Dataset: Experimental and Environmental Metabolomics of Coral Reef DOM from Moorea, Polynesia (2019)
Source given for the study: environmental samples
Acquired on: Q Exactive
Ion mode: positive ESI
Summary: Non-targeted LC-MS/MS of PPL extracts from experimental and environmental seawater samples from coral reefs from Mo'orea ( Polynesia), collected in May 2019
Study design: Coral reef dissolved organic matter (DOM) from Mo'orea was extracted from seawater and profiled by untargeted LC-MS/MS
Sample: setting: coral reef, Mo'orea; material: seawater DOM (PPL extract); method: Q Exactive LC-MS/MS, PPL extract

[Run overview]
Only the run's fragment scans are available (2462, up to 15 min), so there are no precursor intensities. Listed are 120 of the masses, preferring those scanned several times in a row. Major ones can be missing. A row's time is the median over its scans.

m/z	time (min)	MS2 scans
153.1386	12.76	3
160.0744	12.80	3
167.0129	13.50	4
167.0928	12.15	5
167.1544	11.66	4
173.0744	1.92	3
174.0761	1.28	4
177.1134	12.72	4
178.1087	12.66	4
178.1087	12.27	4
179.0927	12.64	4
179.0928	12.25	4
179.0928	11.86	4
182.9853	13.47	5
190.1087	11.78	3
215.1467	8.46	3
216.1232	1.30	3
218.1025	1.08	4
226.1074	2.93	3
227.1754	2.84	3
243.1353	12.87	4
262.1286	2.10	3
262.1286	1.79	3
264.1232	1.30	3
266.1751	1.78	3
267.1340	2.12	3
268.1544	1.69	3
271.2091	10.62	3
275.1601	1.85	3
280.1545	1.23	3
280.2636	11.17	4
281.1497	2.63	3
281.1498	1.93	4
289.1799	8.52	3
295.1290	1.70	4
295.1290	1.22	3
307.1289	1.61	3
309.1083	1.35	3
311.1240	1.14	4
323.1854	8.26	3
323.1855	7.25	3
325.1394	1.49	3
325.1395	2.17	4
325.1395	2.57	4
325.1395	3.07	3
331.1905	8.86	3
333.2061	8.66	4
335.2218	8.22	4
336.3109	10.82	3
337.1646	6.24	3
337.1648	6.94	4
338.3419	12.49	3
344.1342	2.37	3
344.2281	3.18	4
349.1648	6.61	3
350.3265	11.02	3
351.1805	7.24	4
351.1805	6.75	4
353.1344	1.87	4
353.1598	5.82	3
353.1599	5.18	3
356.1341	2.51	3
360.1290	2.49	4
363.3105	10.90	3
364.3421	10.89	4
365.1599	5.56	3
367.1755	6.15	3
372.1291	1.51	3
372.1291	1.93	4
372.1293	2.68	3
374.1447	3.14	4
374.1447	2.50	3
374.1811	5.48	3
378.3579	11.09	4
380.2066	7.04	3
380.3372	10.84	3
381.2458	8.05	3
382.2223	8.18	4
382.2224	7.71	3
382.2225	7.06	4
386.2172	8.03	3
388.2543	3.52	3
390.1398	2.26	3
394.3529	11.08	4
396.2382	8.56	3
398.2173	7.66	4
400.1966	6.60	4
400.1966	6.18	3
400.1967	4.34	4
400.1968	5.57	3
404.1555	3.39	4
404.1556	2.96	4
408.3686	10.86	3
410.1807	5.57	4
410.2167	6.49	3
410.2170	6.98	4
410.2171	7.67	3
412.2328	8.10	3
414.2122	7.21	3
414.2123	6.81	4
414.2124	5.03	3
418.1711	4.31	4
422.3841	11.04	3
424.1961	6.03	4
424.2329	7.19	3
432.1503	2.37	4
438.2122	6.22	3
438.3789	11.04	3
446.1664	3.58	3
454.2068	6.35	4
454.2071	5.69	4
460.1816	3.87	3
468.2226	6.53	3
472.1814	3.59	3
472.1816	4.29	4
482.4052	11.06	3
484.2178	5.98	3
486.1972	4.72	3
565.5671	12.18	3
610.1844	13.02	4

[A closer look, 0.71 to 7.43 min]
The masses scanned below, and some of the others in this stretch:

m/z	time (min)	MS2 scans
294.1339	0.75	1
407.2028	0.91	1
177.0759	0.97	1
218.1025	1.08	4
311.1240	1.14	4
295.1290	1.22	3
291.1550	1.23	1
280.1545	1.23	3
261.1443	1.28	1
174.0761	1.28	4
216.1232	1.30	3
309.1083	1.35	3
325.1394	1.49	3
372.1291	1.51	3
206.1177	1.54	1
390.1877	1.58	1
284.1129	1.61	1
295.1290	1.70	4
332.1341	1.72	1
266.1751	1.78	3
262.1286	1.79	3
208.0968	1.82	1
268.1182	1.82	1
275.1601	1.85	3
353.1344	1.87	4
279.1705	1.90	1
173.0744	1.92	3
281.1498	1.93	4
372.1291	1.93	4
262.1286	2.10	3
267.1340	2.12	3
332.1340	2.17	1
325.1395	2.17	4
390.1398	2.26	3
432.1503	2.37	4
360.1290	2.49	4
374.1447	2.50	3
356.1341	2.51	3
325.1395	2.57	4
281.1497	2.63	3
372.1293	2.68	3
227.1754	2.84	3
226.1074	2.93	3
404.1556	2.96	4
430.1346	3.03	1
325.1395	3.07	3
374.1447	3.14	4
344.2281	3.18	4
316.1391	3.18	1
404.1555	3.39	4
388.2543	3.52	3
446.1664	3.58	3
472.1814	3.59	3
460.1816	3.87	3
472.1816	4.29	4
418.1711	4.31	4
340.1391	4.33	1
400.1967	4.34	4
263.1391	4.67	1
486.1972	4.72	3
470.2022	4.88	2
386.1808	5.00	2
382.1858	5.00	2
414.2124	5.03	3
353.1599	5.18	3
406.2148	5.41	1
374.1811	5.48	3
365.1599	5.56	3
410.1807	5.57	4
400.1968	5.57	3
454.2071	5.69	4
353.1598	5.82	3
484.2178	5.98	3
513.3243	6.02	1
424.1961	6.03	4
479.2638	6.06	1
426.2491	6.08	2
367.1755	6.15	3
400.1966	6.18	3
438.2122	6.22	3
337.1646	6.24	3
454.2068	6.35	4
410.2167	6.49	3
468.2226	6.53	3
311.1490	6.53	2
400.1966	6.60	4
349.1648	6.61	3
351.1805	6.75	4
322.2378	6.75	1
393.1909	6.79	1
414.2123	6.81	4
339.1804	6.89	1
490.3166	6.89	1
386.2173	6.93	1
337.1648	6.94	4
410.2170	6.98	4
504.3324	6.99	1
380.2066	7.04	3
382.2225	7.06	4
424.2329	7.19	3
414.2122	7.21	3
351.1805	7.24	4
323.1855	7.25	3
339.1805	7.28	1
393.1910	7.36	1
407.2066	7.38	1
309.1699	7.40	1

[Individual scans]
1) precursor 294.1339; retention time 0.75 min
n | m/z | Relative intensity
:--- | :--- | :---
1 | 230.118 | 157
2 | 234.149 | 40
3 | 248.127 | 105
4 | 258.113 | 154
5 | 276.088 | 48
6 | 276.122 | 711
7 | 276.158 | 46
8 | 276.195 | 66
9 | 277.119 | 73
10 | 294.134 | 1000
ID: Ion C15H20NO5+, likely [M+H]+ of C15H19NO5; structure open.

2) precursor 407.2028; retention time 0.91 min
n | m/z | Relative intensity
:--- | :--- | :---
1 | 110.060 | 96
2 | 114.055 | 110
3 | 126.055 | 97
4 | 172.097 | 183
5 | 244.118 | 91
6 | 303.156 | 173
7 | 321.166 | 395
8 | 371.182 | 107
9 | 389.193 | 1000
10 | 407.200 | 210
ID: C17H31N2O9+ fits the precursor's mass; [M+H]+ of C17H30N2O9. Structure not assigned.
Peaks: 110.060 = C6H8NO+ | 114.055 = C5H8NO2+ | 126.055 = C6H8NO2+ | 172.097 = C8H14NO3+ | 244.118 = C11H18NO5+ | 303.156 = C13H23N2O6+ | 321.166 = C13H25N2O7+ | 371.182 = C17H27N2O7+ | 389.193 = C17H29N2O8+ | 407.200 = C17H31N2O9+ (precursor)

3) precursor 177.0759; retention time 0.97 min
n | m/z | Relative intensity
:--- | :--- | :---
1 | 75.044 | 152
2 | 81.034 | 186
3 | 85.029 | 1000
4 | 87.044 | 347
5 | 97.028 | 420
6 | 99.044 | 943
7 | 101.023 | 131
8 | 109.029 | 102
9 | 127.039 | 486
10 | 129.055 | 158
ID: The ion is C7H13O5+. Possibly formed in the source.
Peaks: 75.044 = C3H7O2+ | 81.034 = C5H5O+ | 85.029 = C4H5O2+ | 87.044 = C4H7O2+ | 97.028 = C5H5O2+ | 99.044 = C5H7O2+ | 101.023 = C4H5O3+ | 109.029 = C6H5O2+ | 127.039 = C6H7O3+ | 129.055 = C6H9O3+

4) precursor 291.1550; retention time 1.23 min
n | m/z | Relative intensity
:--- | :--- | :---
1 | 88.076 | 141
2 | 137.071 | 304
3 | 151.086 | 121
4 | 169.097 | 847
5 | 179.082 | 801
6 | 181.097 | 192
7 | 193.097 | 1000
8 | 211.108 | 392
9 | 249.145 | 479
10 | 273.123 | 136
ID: Ion C12H23N2O6+, likely [M+H]+ of C12H22N2O6; structure open.
Peaks: 88.076 = C4H10NO+ | 137.071 = C7H9N2O+ | 151.086 = C8H11N2O+ | 169.097 = C8H13N2O2+ | 179.082 = C9H11N2O2+ | 181.097 = C9H13N2O2+ | 193.097 = C10H13N2O2+ | 211.108 = C10H15N2O3+ | 249.145 = C10H21N2O5+

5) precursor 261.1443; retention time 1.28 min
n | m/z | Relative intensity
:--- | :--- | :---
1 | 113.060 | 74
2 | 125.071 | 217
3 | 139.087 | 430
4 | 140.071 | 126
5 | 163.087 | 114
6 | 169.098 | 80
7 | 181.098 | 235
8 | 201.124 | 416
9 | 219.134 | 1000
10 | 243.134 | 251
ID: The ion is C11H21N2O5+.
Peaks: 113.060 = C6H9O2+ | 125.071 = C6H9N2O+ | 139.087 = C7H11N2O+ | 140.071 = C7H10NO2+ | 163.087 = C9H11N2O+ | 169.098 = C8H13N2O2+ | 181.098 = C9H13N2O2+ | 201.124 = C9H17N2O3+ | 219.134 = C9H19N2O4+ | 243.134 = C11H19N2O4+

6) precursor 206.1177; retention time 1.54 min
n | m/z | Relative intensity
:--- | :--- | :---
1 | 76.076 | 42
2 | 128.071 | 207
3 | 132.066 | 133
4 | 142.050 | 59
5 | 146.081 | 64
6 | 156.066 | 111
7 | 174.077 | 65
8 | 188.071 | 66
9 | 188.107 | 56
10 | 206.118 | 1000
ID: Ion formula probably C12H16NO2+.

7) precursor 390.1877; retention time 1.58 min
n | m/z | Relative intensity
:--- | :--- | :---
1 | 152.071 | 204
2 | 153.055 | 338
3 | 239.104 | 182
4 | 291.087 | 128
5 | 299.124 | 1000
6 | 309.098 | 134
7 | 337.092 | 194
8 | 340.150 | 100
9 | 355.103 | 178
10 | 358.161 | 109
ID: Neutral losses: CH4O to 358.161, C3H9NO2 to 299.124. Small ions: 153.055 C8H9O3+, 152.071 C8H10NO2+.

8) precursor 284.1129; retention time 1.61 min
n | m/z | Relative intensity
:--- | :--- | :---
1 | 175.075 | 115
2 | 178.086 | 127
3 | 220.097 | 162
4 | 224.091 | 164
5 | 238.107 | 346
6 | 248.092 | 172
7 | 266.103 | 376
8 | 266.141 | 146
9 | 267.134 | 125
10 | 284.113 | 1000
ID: The ion is C13H18NO6+.
Ranked candidates for C13H17NO6 [M+H]+: 17% COc1ncc(C)cc1CCC(O)(CC(=O)O)C(=O)O | 83% none of these
Peaks: 175.075 = C11H11O2+ | 178.086 = C10H12NO2+ | 220.097 = C12H14NO3+ | 224.091 = C11H14NO4+ | 238.107 = C12H16NO4+ | 248.092 = C13H14NO4+ | 266.103 = C13H16NO5+ | 284.113 = C13H18NO6+ (precursor)

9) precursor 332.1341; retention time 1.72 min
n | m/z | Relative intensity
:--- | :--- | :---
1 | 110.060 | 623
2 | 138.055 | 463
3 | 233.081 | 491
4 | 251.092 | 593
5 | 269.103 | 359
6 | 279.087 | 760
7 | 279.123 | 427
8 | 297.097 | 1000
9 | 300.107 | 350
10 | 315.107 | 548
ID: Ion formula probably C14H22NO8+.
Peaks: 233.081 = C13H13O4+ | 251.092 = C13H15O5+ | 269.103 = C13H17O6+ | 279.087 = C14H15O6+ | 297.097 = C14H17O7+ | 300.107 = C13H18NO7+ | 315.107 = C14H19O8+

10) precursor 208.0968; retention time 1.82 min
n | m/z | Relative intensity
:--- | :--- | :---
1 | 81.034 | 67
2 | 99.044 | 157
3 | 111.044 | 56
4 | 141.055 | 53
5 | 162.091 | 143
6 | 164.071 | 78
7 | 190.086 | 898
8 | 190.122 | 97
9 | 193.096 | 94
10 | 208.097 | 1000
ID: Ion C11H14NO3+, likely [M+H]+ of C11H13NO3; structure open.
Peaks: 81.034 = C5H5O+ | 99.044 = C5H7O2+ | 111.044 = C6H7O2+ | 141.055 = C7H9O3+ | 162.091 = C10H12NO+ | 164.071 = C9H10NO2+ | 190.086 = C11H12NO2+ | 208.097 = C11H14NO3+ (precursor)

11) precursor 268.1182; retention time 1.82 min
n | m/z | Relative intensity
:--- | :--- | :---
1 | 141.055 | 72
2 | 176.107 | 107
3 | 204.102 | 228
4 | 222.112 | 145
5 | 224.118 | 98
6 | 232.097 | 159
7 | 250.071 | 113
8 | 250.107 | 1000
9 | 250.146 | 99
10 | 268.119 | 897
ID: Ion C13H18NO5+, likely [M+H]+ of C13H17NO5; structure open.
Peaks: 141.055 = C7H9O3+ | 176.107 = C11H14NO+ | 204.102 = C12H14NO2+ | 222.112 = C12H16NO3+ | 232.097 = C13H14NO3+ | 250.107 = C13H16NO4+ | 268.119 = C13H18NO5+ (precursor)

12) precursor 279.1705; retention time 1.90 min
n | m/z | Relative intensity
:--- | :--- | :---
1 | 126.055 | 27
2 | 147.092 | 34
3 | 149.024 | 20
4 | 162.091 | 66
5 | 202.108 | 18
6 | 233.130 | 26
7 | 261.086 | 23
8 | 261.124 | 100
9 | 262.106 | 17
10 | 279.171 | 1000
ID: The ion is C15H23N2O3+. Another ion of the same compound would help confirm this.
Peaks: 126.055 = C6H8NO2+ | 147.092 = C9H11N2+ | 149.024 = C8H5O3+ | 162.091 = C10H12NO+ | 279.171 = C15H23N2O3+ (precursor)

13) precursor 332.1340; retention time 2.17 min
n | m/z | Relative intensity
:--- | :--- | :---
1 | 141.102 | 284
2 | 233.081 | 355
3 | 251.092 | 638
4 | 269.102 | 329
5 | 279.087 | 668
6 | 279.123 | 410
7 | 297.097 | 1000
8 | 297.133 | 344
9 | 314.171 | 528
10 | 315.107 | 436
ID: Ion formula probably C14H22NO8+.
Peaks: 233.081 = C13H13O4+ | 251.092 = C13H15O5+ | 269.102 = C13H17O6+ | 279.087 = C14H15O6+ | 297.097 = C14H17O7+ | 315.107 = C14H19O8+

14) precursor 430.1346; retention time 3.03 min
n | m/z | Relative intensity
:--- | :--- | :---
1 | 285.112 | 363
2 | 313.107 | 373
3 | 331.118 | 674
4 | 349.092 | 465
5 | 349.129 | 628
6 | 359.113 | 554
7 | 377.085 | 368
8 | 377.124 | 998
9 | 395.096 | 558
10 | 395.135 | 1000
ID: Ion C18H24NO11+, likely [M+NH4]+ of C18H20O11; structure open.
Peaks: 285.112 = C17H17O4+ | 349.092 = C17H17O8+

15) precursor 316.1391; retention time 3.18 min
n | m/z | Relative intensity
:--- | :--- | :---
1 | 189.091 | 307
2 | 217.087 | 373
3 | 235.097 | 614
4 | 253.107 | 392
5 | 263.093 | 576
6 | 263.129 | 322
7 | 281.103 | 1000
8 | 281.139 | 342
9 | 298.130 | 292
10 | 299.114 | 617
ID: The ion is C14H22NO7+.
Peaks: 189.091 = C12H13O2+ | 217.087 = C13H13O3+ | 235.097 = C13H15O4+ | 253.107 = C13H17O5+ | 298.130 = C14H20NO6+

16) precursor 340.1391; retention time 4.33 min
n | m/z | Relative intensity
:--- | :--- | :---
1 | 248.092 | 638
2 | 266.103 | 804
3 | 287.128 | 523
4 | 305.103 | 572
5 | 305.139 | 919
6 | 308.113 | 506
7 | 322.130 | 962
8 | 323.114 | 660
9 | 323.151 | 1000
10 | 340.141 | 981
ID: The ion is C16H22NO7+.
Peaks: 248.092 = C13H14NO4+ | 266.103 = C13H16NO5+ | 305.103 = C16H17O6+ | 308.113 = C15H18NO6+ | 322.130 = C16H20NO6+ | 323.114 = C16H19O7+ | 340.141 = C16H22NO7+ (precursor)

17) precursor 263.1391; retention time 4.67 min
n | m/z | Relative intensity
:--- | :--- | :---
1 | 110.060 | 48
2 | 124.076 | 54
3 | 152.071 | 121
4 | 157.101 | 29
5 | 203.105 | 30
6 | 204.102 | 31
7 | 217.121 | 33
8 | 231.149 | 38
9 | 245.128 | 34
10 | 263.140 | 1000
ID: Ion formula probably C14H19N2O3+. A better scan would help confirm this.
Peaks: 110.060 = C6H8NO+ | 124.076 = C7H10NO+ | 152.071 = C8H10NO2+ | 157.101 = C12H13+ | 204.102 = C12H14NO2+ | 245.128 = C14H17N2O2+ | 263.140 = C14H19N2O3+ (precursor)

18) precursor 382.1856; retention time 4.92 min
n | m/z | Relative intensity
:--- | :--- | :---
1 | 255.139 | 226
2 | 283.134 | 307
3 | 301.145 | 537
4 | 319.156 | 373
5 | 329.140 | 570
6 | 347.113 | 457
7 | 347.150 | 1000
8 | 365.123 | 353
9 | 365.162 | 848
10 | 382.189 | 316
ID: Ion C19H28NO7+, likely [M+NH4]+ of C19H24O7; structure open.
Peaks: 255.139 = C17H19O2+ | 283.134 = C18H19O3+ | 301.145 = C18H21O4+ | 329.140 = C19H21O5+ | 347.150 = C19H23O6+ | 382.189 = C19H28NO7+ (precursor)

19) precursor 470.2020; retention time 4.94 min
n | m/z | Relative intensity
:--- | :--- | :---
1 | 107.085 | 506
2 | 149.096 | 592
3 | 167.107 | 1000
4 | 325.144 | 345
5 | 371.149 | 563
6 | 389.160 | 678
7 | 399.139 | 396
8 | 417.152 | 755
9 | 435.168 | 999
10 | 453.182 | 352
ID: The ion is C22H32NO10+.
Peaks: 107.085 = C8H11+ | 149.096 = C10H13O+ | 167.107 = C10H15O2+ | 325.144 = C20H21O4+ | 371.149 = C21H23O6+ | 389.160 = C21H25O7+

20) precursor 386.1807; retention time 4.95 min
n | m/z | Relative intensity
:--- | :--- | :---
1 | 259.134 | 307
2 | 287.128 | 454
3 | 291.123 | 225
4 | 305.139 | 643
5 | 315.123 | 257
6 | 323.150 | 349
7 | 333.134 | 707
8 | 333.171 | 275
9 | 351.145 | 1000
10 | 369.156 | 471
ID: Ion C18H28NO8+, likely [M+NH4]+ of C18H24O8; structure open.
Peaks: 259.134 = C16H19O3+ | 287.128 = C17H19O4+ | 291.123 = C16H19O5+ | 305.139 = C17H21O5+ | 315.123 = C18H19O5+ | 323.150 = C17H23O6+ | 333.134 = C18H21O6+ | 351.145 = C18H23O7+ | 369.156 = C18H25O8+

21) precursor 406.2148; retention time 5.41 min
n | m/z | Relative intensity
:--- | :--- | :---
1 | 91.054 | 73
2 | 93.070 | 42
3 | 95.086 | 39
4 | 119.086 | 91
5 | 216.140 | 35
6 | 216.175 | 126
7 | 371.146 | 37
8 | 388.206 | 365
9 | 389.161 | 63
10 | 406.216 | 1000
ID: The ion is C23H33ClNO3+. A better scan would help confirm this.

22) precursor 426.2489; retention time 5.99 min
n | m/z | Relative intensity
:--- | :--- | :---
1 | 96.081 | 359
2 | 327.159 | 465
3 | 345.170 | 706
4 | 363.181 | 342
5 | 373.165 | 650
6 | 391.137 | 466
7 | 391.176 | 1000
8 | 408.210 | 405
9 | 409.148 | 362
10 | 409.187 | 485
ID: Ion formula probably C22H36NO7+. Some main peaks are unassigned, so the spectrum may be mixed.

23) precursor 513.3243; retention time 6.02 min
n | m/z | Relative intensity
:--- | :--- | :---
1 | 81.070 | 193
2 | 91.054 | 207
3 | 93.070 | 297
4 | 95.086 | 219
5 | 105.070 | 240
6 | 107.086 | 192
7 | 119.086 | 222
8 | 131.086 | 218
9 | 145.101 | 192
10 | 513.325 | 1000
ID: Formula candidates: C28H49O6S+, score 0.81. If right, neutral C28H48O6S, [M+H]+. Assuming C28H49O6S+: peaks explained: 145.101 C11H13+, 131.086 C10H11+, 119.086 C9H11+, 107.086 C8H11+, 105.070 C8H9+, 95.086 C7H11+, 93.070 C7H9+, 91.054 C7H7+, 81.070 C6H9+.

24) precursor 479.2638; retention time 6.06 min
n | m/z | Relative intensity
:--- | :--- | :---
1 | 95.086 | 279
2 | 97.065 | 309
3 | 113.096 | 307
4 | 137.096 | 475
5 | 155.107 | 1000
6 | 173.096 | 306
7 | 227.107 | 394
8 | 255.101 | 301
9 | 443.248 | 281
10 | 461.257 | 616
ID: Ion C26H39O8+, likely [M+H]+ of C26H38O8; structure open.
Peaks: 95.086 = C7H11+ | 97.065 = C6H9O+ | 113.096 = C7H13O+ | 137.096 = C9H13O+ | 155.107 = C9H15O2+ | 173.096 = C12H13O+ | 227.107 = C15H15O2+ | 255.101 = C16H15O3+

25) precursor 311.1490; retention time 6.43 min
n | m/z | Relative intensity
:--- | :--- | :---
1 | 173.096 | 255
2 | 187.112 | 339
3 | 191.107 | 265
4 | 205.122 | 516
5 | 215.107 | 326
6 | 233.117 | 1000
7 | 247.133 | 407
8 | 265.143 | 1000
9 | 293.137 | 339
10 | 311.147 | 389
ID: Ion C16H23O6+, likely [M+H]+ of C16H22O6; structure open.
Peaks: 173.096 = C12H13O+ | 187.112 = C13H15O+ | 191.107 = C12H15O2+ | 205.122 = C13H17O2+ | 215.107 = C14H15O2+ | 233.117 = C14H17O3+ | 247.133 = C15H19O3+ | 265.143 = C15H21O4+ | 311.147 = C16H23O6+ (precursor)

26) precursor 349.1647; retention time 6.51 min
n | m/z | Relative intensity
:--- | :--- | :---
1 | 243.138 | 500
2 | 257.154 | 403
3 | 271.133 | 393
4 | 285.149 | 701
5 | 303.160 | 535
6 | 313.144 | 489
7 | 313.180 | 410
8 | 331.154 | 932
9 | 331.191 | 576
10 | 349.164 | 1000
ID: The ion is C19H25O6+.
Peaks: 243.138 = C16H19O2+ | 257.154 = C17H21O2+ | 271.133 = C17H19O3+ | 285.149 = C18H21O3+ | 303.160 = C18H23O4+ | 313.144 = C19H21O4+ | 331.154 = C19H23O5+ | 349.164 = C19H25O6+ (precursor)

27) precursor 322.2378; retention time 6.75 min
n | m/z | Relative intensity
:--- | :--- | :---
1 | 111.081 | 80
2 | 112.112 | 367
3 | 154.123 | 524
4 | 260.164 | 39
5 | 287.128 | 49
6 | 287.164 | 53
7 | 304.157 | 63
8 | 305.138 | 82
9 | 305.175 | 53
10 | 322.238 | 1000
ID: The ion is C19H32NO3+.
Peaks: 111.081 = C7H11O+ | 112.112 = C7H14N+ | 154.123 = C9H16NO+ | 260.164 = C16H22NO2+ | 322.238 = C19H32NO3+ (precursor)

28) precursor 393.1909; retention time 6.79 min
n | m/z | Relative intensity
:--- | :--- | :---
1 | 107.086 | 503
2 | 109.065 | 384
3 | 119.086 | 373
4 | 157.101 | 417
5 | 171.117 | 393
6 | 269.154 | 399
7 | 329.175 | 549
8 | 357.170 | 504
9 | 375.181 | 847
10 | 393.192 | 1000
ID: The ion is C21H29O7+.
Peaks: 107.086 = C8H11+ | 109.065 = C7H9O+ | 119.086 = C9H11+ | 157.101 = C12H13+ | 171.117 = C13H15+ | 269.154 = C18H21O2+ | 329.175 = C20H25O4+ | 357.170 = C21H25O5+ | 375.181 = C21H27O6+ | 393.192 = C21H29O7+ (precursor)

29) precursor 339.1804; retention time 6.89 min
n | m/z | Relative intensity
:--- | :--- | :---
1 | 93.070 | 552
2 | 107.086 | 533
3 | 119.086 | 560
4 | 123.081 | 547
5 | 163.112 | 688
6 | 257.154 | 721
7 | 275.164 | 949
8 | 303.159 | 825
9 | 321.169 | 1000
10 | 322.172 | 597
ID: The ion is C18H27O6+.
Peaks: 93.070 = C7H9+ | 107.086 = C8H11+ | 119.086 = C9H11+ | 123.081 = C8H11O+ | 163.112 = C11H15O+ | 257.154 = C17H21O2+ | 275.164 = C17H23O3+ | 303.159 = C18H23O4+ | 321.169 = C18H25O5+

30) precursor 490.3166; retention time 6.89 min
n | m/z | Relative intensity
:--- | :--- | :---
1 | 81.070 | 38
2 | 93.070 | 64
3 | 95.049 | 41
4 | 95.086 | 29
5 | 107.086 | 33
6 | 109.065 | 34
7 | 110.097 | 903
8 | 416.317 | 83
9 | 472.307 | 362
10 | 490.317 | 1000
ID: The ion is C28H44NO6+.
Peaks: 81.070 = C6H9+ | 93.070 = C7H9+ | 95.049 = C6H7O+ | 110.097 = C7H12N+ | 416.317 = C26H42NO3+ | 472.307 = C28H42NO5+ | 490.317 = C28H44NO6+ (precursor)

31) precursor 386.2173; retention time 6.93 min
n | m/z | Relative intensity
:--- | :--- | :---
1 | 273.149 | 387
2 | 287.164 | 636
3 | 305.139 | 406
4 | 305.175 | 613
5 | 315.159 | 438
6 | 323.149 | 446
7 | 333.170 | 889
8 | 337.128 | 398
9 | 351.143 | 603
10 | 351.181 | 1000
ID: Ion C19H32NO7+, likely [M+NH4]+ of C19H28O7; structure open.
Peaks: 273.149 = C17H21O3+ | 287.164 = C18H23O3+ | 305.139 = C17H21O5+ | 305.175 = C18H25O4+ | 315.159 = C19H23O4+ | 323.149 = C17H23O6+ | 333.170 = C19H25O5+ | 351.181 = C19H27O6+

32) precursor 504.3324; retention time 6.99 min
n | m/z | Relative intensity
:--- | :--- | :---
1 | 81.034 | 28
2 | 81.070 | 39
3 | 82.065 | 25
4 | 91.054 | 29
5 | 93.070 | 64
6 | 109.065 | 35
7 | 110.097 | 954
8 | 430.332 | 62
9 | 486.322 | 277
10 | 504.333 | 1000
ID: The ion is C29H46NO6+.
Peaks: 81.070 = C6H9+ | 93.070 = C7H9+ | 110.097 = C7H12N+ | 430.332 = C27H44NO3+ | 486.322 = C29H44NO5+ | 504.333 = C29H46NO6+ (precursor)

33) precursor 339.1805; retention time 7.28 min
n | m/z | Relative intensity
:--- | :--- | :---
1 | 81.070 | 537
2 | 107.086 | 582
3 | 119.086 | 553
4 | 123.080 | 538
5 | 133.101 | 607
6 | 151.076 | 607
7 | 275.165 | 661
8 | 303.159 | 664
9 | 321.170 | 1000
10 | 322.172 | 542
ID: The ion is C18H27O6+.
Peaks: 81.070 = C6H9+ | 107.086 = C8H11+ | 119.086 = C9H11+ | 123.080 = C8H11O+ | 133.101 = C10H13+ | 151.076 = C9H11O2+ | 275.165 = C17H23O3+ | 303.159 = C18H23O4+ | 321.170 = C18H25O5+

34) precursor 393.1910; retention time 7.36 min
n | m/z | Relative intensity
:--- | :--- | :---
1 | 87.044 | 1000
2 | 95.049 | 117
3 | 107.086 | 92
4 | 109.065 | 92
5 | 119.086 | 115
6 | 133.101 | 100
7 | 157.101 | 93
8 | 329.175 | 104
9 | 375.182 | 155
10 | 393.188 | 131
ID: The ion is C21H29O7+.
Peaks: 87.044 = C4H7O2+ | 95.049 = C6H7O+ | 107.086 = C8H11+ | 109.065 = C7H9O+ | 119.086 = C9H11+ | 133.101 = C10H13+ | 157.101 = C12H13+ | 329.175 = C20H25O4+ | 375.182 = C21H27O6+ | 393.188 = C21H29O7+ (precursor)

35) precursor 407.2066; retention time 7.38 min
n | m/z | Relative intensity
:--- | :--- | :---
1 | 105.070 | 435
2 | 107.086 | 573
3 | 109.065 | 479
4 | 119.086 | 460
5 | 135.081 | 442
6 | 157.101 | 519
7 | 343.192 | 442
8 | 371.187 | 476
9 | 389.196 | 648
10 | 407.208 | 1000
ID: The ion is C22H31O7+.
Peaks: 105.070 = C8H9+ | 107.086 = C8H11+ | 109.065 = C7H9O+ | 119.086 = C9H11+ | 135.081 = C9H11O+ | 157.101 = C12H13+ | 343.192 = C21H27O4+ | 371.187 = C22H27O5+ | 389.196 = C22H29O6+ | 407.208 = C22H31O7+ (precursor)

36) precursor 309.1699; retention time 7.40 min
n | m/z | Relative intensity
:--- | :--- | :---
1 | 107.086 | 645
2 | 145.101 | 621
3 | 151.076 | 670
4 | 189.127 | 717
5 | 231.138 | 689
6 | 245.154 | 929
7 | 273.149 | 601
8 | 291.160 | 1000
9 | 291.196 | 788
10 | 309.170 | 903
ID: Ion C17H25O5+, likely [M+H]+ of C17H24O5; structure open.
Peaks: 107.086 = C8H11+ | 145.101 = C11H13+ | 151.076 = C9H11O2+ | 189.127 = C13H17O+ | 231.138 = C15H19O2+ | 245.154 = C16H21O2+ | 273.149 = C17H21O3+ | 291.160 = C17H23O4+ | 309.170 = C17H25O5+ (precursor)

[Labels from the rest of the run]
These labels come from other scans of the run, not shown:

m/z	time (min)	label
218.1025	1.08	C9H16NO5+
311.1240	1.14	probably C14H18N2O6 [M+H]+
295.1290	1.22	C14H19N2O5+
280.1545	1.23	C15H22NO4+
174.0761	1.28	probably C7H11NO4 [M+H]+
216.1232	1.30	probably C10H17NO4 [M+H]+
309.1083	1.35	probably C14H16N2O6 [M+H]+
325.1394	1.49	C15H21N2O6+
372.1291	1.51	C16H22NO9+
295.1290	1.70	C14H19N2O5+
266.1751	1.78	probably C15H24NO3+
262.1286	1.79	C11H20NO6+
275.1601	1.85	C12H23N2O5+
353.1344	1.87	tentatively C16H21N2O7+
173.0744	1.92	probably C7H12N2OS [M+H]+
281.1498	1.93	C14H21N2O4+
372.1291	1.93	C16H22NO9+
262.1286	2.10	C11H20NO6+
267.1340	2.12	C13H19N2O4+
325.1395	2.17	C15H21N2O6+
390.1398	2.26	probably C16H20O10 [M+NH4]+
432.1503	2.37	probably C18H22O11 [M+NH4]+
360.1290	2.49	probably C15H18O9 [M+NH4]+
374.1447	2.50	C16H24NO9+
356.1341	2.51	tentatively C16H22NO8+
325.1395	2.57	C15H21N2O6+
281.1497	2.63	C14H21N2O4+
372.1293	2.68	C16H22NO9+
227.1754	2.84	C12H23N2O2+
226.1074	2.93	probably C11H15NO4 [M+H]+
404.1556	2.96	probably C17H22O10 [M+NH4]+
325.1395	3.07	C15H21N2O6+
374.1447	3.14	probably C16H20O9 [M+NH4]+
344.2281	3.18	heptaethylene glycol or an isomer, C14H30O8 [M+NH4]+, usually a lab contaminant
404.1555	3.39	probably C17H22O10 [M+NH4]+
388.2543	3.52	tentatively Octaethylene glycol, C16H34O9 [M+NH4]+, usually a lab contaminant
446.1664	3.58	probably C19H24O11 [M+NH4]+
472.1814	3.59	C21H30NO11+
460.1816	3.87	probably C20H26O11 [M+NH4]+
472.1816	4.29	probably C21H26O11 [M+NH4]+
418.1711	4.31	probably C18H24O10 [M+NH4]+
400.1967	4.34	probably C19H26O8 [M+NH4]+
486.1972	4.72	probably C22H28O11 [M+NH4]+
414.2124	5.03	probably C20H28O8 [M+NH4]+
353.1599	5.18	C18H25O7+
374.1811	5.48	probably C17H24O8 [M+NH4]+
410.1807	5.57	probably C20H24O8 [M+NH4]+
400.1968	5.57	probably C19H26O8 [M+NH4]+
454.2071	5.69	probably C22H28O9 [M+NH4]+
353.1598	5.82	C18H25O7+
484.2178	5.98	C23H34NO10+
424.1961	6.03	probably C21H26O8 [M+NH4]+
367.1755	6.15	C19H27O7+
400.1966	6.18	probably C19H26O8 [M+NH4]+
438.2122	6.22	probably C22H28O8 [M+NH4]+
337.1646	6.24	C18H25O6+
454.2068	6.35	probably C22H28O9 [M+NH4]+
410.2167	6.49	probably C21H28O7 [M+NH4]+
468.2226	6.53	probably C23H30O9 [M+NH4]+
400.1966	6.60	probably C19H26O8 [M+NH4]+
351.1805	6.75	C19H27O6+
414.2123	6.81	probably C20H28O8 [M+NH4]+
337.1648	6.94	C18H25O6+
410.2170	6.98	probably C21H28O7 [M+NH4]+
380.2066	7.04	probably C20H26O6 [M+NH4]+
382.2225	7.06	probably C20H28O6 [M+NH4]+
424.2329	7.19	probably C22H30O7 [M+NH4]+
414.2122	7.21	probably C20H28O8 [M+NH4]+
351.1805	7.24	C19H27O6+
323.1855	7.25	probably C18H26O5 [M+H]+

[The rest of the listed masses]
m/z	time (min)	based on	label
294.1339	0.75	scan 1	probably C15H19NO5 [M+H]+
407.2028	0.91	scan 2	probably C17H30N2O9 [M+H]+
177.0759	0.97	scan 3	C7H13O5+
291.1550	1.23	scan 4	probably C12H22N2O6 [M+H]+
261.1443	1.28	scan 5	C11H21N2O5+
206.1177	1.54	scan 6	tentatively C12H16NO2+
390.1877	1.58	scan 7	unassigned
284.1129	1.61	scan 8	C13H18NO6+
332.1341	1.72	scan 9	tentatively C14H22NO8+
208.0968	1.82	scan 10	probably C11H13NO3 [M+H]+
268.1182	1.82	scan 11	probably C13H17NO5 [M+H]+
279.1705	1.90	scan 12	probably C15H23N2O3+
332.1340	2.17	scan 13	tentatively C14H22NO8+
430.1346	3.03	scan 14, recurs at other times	probably C18H20O11 [M+NH4]+ (perhaps background, or a peak's tail)
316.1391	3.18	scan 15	C14H22NO7+
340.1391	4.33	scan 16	C16H22NO7+
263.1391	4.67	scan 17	tentatively C14H19N2O3+
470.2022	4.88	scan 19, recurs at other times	C22H32NO10+ (perhaps background, or a peak's tail)
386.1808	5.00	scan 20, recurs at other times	probably C18H24O8 [M+NH4]+ (perhaps background, or a peak's tail)
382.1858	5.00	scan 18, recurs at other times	probably C19H24O7 [M+NH4]+ (perhaps background, or a peak's tail)
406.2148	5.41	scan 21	probably C23H33ClNO3+
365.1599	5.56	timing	probably [M+H-H2O]+ of the molecule that gives 400.1968 (C19H26O8)
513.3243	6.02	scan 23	unassigned
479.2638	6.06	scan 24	probably C26H38O8 [M+H]+
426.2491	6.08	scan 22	tentatively C22H36NO7+ (the spectrum may be mixed)
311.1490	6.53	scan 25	probably C16H22O6 [M+H]+
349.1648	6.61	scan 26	C19H25O6+
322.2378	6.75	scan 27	C19H32NO3+
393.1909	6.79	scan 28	C21H29O7+
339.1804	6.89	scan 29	C18H27O6+
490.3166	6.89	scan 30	C28H44NO6+
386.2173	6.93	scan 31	probably C19H28O7 [M+NH4]+
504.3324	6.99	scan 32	C29H46NO6+
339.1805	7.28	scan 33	C18H27O6+
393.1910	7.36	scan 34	C21H29O7+
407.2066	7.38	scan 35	C22H31O7+
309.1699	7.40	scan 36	probably C17H24O5 [M+H]+

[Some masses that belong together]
- At 5.57 min, 2 masses probably come from one molecule, C19H26O8: 400.1968 [M+NH4]+ and 365.1599 [M+H-H2O]+.